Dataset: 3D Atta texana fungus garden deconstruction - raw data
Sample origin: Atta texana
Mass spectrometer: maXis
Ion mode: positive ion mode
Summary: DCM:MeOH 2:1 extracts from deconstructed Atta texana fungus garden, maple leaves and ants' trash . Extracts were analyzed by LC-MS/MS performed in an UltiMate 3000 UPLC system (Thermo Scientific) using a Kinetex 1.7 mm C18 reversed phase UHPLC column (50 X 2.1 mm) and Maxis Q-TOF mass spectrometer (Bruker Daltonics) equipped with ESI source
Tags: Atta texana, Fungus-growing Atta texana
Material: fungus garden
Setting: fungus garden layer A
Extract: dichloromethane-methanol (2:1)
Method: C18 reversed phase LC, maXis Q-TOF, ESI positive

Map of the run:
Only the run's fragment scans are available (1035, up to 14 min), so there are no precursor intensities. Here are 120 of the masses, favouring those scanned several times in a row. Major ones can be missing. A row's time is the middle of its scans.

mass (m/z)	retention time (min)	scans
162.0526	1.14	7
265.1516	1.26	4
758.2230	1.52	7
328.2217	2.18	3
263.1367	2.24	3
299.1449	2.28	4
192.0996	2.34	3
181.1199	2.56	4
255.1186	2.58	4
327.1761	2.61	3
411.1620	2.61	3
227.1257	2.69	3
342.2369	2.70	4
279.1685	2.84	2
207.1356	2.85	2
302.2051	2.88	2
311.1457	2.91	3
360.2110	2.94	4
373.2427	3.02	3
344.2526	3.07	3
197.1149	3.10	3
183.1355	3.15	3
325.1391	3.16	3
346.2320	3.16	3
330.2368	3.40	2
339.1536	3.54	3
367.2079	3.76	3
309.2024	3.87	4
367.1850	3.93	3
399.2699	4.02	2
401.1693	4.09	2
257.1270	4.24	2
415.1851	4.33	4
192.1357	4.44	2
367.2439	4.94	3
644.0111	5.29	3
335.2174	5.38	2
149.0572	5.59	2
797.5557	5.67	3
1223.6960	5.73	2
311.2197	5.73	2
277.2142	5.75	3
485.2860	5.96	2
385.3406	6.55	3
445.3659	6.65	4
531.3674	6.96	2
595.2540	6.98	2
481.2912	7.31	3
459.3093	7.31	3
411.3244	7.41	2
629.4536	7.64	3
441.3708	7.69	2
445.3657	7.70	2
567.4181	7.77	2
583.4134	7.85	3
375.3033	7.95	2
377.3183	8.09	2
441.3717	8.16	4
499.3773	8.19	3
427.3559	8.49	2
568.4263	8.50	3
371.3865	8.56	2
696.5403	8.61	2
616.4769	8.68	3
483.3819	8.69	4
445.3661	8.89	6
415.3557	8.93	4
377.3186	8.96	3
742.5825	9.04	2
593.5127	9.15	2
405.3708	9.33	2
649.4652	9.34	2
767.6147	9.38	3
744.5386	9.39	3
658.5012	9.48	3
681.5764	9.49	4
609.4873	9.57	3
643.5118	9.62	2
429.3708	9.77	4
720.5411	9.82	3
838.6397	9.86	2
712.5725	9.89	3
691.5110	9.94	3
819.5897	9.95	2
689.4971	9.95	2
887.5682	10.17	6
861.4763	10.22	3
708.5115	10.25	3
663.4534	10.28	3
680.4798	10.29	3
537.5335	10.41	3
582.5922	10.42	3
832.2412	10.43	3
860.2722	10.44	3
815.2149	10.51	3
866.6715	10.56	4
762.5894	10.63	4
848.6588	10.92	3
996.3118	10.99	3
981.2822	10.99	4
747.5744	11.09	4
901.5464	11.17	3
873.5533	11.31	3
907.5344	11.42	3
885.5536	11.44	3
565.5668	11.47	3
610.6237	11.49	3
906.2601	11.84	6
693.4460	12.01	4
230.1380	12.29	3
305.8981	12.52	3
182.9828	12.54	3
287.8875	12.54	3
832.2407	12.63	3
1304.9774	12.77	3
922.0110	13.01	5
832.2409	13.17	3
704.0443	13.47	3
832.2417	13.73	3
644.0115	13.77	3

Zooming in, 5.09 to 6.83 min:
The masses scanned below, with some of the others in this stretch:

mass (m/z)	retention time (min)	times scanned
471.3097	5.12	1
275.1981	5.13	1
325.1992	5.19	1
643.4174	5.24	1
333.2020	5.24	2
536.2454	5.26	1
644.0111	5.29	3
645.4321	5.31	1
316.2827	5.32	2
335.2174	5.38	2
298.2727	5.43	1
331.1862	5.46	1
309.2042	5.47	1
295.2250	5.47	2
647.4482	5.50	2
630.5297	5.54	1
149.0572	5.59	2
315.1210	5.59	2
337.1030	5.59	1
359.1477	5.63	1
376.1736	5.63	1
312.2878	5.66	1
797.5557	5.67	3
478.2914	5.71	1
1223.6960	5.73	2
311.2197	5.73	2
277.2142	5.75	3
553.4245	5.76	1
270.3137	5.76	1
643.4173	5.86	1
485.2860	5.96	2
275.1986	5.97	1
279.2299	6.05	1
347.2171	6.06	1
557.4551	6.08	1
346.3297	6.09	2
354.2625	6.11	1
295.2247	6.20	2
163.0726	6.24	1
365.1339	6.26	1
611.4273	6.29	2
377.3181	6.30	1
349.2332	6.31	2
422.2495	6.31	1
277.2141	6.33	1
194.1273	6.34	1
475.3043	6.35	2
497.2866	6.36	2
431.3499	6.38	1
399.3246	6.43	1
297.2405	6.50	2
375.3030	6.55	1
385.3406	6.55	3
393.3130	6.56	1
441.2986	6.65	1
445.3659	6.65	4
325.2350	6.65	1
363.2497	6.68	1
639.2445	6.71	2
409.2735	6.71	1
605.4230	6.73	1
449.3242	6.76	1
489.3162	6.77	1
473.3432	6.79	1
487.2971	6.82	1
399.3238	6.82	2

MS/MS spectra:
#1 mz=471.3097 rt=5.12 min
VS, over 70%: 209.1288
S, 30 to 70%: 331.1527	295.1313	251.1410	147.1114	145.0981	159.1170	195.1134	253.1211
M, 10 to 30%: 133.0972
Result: The ion is C29H43O5+. This scan alone may not settle the call. Some main peaks are unassigned, so the spectrum may be mixed.

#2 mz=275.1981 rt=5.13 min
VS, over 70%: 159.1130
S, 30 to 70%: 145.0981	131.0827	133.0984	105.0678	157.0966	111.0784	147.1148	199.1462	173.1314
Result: Fragments with one fitting formula: 159.1130 C7H15N2O2+.

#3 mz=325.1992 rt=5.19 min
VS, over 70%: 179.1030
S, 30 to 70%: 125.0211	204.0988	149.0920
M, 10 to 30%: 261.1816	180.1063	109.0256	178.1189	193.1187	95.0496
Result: Ion formula probably C18H29O5+. This scan alone may not settle the call. Some main peaks are unassigned, so the spectrum may be mixed.

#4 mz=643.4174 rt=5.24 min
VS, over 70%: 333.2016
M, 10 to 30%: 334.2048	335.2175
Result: Ion formula probably C36H60NaO8+. This scan alone may not settle the call.
Annotated peaks:
- 333.2016: C18H30NaO4+
- 335.2175: C18H32NaO4+

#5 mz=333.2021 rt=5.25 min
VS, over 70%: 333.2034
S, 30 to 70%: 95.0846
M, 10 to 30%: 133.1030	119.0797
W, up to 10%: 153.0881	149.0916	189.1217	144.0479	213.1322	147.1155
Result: Ion formula probably C18H30NaO4+. This scan alone may not settle the call.

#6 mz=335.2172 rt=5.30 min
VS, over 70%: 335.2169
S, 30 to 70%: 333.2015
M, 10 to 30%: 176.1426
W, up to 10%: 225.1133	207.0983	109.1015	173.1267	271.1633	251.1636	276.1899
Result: Ion formula probably C18H32NaO4+. This scan alone may not settle the call.

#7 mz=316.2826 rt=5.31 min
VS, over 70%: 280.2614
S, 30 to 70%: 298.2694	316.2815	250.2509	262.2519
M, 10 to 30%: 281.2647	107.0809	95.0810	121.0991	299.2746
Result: Mass differences fit 2 H2O to 280.2614, 3 H2O to 262.2519. Fragments with one fitting formula: 107.0809 C3H11N2O2+.

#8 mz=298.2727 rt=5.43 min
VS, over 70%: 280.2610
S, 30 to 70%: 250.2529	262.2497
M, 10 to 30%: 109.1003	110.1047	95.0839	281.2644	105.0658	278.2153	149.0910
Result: The ion is C18H36NO2+.

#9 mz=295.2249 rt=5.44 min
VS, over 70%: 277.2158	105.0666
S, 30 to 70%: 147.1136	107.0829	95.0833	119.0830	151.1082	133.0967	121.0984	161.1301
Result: Ion formula probably C18H31O3+. This scan alone may not settle the call. Some main peaks are unassigned, so the spectrum may be mixed.

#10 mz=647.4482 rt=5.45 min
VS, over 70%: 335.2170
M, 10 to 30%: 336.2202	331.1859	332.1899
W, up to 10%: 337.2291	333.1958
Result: Ion formula probably C36H64NaO8+. This scan alone may not settle the call.

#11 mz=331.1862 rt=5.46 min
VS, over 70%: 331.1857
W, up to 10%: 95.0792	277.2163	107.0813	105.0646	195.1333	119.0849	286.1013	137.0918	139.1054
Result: Ion formula probably C18H28NaO4+. This scan alone may not settle the call.

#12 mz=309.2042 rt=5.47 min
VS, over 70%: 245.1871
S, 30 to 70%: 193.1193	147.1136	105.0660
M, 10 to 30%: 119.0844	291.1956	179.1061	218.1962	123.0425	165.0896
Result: The ion is C18H29O4+. This scan alone may not settle the call. Some main peaks are unassigned, so the spectrum may be mixed.

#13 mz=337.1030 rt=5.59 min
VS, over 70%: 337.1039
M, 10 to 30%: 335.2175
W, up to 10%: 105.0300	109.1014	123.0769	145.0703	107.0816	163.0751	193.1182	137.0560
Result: Ion formula probably C18H18NaO5+. This scan alone may not settle the call.

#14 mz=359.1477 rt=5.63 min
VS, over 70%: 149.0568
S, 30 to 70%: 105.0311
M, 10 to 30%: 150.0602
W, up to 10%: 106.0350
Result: Ion formula probably C20H23O6+. This ion alone may not settle the call. Some main peaks are unassigned, so the spectrum may be mixed.

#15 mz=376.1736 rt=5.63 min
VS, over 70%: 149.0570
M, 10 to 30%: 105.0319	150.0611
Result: The ion is C20H26NO6+. This scan alone may not settle the call. Some main peaks are unassigned, so the spectrum may be mixed.

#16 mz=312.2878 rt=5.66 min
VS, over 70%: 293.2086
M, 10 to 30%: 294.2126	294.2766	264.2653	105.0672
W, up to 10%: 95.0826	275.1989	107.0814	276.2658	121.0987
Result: The ion is C19H38NO2+. Some main peaks are unassigned, so the spectrum may be mixed.

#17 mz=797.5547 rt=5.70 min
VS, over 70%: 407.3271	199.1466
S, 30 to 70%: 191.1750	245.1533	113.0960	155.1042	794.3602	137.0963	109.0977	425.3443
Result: Fragments with one fitting formula: 137.0963 C9H13O+, 113.0960 C7H13O+.

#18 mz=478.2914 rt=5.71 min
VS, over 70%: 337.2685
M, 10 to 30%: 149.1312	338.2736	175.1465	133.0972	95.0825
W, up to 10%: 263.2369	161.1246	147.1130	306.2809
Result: The ion is C23H45NO7P+.

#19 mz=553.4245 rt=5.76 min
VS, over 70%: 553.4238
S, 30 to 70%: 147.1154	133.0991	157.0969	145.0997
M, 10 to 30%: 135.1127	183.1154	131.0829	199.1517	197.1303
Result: Ion formula probably C36H57O4+. Some main peaks are unassigned, so the spectrum may be mixed.

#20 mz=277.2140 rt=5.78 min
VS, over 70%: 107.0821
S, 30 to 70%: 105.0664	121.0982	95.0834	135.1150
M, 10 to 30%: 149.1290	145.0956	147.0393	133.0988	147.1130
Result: Fragments with one fitting formula: 147.1130 C6H15N2O2+.

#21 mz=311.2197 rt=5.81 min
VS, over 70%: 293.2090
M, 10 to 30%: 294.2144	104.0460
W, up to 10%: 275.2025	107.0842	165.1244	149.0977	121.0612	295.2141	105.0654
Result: The ion is C18H31O4+. This scan alone may not settle the call.

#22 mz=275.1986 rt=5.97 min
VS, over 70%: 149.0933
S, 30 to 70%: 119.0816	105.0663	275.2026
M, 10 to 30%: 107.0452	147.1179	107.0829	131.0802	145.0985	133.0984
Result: The ion is C18H27O2+. This scan alone may not settle the call. Some main peaks are unassigned, so the spectrum may be mixed.

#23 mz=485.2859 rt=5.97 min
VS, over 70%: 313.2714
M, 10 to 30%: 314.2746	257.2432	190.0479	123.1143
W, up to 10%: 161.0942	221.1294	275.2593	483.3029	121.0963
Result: Ion formula probably C22H46O9P+.

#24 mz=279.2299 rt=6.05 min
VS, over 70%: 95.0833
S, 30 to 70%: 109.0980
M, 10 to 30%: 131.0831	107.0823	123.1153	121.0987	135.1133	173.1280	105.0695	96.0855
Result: The ion is C18H31O2+. This scan alone may not settle the call. Some main peaks are unassigned, so the spectrum may be mixed.

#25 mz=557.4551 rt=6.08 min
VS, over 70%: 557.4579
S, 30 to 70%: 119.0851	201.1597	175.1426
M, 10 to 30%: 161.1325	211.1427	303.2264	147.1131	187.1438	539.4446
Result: The ion is C36H61O4+. Some main peaks are unassigned, so the spectrum may be mixed.

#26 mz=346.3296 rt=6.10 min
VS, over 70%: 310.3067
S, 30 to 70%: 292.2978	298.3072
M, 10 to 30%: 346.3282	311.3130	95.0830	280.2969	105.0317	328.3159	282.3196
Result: The ion is C20H44NO3+. This scan alone may not settle the call.

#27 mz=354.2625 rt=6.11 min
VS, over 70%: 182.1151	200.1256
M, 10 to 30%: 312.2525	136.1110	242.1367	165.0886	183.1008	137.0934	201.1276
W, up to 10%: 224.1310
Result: The ion is C20H36NO4+. This scan alone may not settle the call. Some main peaks are unassigned, so the spectrum may be mixed.

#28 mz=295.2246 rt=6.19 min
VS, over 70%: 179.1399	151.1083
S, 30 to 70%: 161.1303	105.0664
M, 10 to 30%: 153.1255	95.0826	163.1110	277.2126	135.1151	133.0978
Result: The ion is C18H31O3+. This scan alone may not settle the call. Some main peaks are unassigned, so the spectrum may be mixed.

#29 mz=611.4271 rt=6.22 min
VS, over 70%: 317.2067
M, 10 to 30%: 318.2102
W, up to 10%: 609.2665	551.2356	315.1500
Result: Ion formula probably C36H60NaO6+. This ion alone may not settle the call.

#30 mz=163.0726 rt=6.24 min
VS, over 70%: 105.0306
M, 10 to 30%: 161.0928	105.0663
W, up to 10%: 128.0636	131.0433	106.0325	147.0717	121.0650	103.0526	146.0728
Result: Tentative formulas, best first: C8H12NaO2+, score 0.09.

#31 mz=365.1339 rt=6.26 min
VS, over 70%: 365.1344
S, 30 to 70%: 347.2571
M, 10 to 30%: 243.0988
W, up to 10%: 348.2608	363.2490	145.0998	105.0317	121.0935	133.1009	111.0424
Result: Ion formula probably C20H22NaO5+. This scan alone may not settle the call.

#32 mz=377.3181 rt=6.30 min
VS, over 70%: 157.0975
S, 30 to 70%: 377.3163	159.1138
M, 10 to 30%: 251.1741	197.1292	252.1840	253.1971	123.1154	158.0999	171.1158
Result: Fragments with one fitting formula: 171.1158 C13H15+.

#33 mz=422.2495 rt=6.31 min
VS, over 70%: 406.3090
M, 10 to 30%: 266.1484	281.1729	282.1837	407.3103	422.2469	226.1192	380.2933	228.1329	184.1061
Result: Unassigned.

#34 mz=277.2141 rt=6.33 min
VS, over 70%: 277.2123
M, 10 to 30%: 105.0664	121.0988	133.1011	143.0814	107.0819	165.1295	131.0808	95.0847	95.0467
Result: Fragments with one fitting formula: 133.1011 C10H13+, 95.0847 C7H11+.

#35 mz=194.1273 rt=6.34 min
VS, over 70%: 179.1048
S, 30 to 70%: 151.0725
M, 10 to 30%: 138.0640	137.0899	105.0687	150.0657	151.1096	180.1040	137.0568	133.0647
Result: Mass differences fit C4H8 to 138.0640.

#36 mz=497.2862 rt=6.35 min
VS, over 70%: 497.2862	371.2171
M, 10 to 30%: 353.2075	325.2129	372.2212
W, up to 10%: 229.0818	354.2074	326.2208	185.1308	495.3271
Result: C28H42NaO6+; most likely C28H42O6 as [M+Na]+. No structure assigned. Class: Prenol lipids.
Annotated peaks:
- 325.2129: C20H30NaO2+
- 353.2075: C21H30NaO3+
- 371.2171: C21H32NaO4+
- 497.2862: C28H42NaO6+ (precursor)

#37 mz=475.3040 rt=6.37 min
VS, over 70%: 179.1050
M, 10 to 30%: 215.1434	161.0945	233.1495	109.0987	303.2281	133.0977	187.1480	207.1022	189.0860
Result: Comes out with scan 36, and the two masses fit one molecule, C28H42O6, as [M+Na]+ there and [M+H]+ here. The ion is then C28H43O6+.

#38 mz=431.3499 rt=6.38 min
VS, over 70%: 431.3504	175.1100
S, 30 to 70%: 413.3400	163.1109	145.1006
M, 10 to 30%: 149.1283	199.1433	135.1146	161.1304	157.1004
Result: The ion is C28H47O3+. This scan alone may not settle the call. Some main peaks are unassigned, so the spectrum may be mixed.

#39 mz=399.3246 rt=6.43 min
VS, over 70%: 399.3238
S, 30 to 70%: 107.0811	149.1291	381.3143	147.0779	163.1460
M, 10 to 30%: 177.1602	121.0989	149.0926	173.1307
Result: The ion is C27H43O2+. Some main peaks are unassigned, so the spectrum may be mixed.

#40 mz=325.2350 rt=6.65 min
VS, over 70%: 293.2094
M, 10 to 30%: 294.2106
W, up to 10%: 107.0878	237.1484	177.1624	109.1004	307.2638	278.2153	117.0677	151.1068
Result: Mass differences fit CH4O to 293.2094. Fragments with one fitting formula: 109.1004 C8H13+.

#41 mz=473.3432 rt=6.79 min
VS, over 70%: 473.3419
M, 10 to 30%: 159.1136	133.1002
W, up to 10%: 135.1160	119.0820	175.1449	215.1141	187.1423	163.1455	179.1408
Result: Fragments with one fitting formula: 135.1160 C10H15+.

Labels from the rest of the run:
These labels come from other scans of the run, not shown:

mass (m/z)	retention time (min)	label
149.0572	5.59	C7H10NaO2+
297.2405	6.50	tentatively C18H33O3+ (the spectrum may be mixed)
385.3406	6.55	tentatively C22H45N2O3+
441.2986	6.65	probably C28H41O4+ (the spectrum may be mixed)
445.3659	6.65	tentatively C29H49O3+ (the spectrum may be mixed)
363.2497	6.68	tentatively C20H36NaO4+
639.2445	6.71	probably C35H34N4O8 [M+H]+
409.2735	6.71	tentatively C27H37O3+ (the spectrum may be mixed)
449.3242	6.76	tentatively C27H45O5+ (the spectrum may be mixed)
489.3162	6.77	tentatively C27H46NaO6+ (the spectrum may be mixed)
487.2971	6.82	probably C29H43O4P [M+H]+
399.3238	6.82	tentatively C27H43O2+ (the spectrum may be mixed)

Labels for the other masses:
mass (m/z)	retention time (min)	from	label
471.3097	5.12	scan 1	probably C29H43O5+ (the spectrum may be mixed)
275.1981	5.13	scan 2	unlabelled
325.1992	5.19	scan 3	tentatively C18H29O5+ (the spectrum may be mixed)
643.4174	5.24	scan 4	tentatively C36H60NaO8+
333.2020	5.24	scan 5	tentatively C18H30NaO4+
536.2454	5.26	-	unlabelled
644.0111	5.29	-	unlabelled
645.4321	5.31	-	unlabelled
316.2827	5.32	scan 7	unlabelled
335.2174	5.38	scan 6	tentatively C18H32NaO4+
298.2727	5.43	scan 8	probably C18H36NO2+
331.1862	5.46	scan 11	tentatively C18H28NaO4+
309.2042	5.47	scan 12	probably C18H29O4+ (the spectrum may be mixed)
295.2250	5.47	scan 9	tentatively C18H31O3+ (the spectrum may be mixed)
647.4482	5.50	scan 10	tentatively C36H64NaO8+
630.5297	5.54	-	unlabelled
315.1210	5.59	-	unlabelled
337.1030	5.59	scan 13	tentatively C18H18NaO5+
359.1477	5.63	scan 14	tentatively C20H23O6+ (the spectrum may be mixed)
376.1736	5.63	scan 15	probably C20H26NO6+ (the spectrum may be mixed)
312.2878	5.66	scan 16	probably C19H38NO2+ (the spectrum may be mixed)
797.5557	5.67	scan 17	unlabelled
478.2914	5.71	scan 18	probably C23H45NO7P+
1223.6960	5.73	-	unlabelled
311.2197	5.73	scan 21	probably C18H31O4+
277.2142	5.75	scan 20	unlabelled
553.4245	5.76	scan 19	tentatively C36H57O4+ (the spectrum may be mixed)
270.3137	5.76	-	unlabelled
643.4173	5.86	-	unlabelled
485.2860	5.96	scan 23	tentatively C22H46O9P+
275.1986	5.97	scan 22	probably C18H27O2+ (the spectrum may be mixed)
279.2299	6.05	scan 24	probably C18H31O2+ (the spectrum may be mixed)
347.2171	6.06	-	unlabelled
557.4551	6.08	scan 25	probably C36H61O4+ (the spectrum may be mixed)
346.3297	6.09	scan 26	probably C20H44NO3+
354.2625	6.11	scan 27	probably C20H36NO4+ (the spectrum may be mixed)
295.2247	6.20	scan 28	probably C18H31O3+ (the spectrum may be mixed)
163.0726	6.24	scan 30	unlabelled
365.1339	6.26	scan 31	tentatively C20H22NaO5+
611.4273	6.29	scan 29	tentatively C36H60NaO6+
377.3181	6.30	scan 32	unlabelled
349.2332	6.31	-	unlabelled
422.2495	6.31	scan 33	unlabelled
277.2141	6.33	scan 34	unlabelled
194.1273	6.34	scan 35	unlabelled
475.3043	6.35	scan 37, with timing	probably [M+H]+ of the molecule that gives 497.2866 (C28H42O6)
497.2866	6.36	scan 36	probably C28H42O6 [M+Na]+
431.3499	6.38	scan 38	probably C28H47O3+ (the spectrum may be mixed)
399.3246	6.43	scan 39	probably C27H43O2+ (the spectrum may be mixed)
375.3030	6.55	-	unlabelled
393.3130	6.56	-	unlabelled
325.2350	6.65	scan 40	unlabelled
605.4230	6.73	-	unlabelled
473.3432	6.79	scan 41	unlabelled

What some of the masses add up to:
- At 6.36 min, 2 masses probably come from one molecule, C28H42O6: 497.2866 [M+Na]+ and 475.3043 [M+H]+.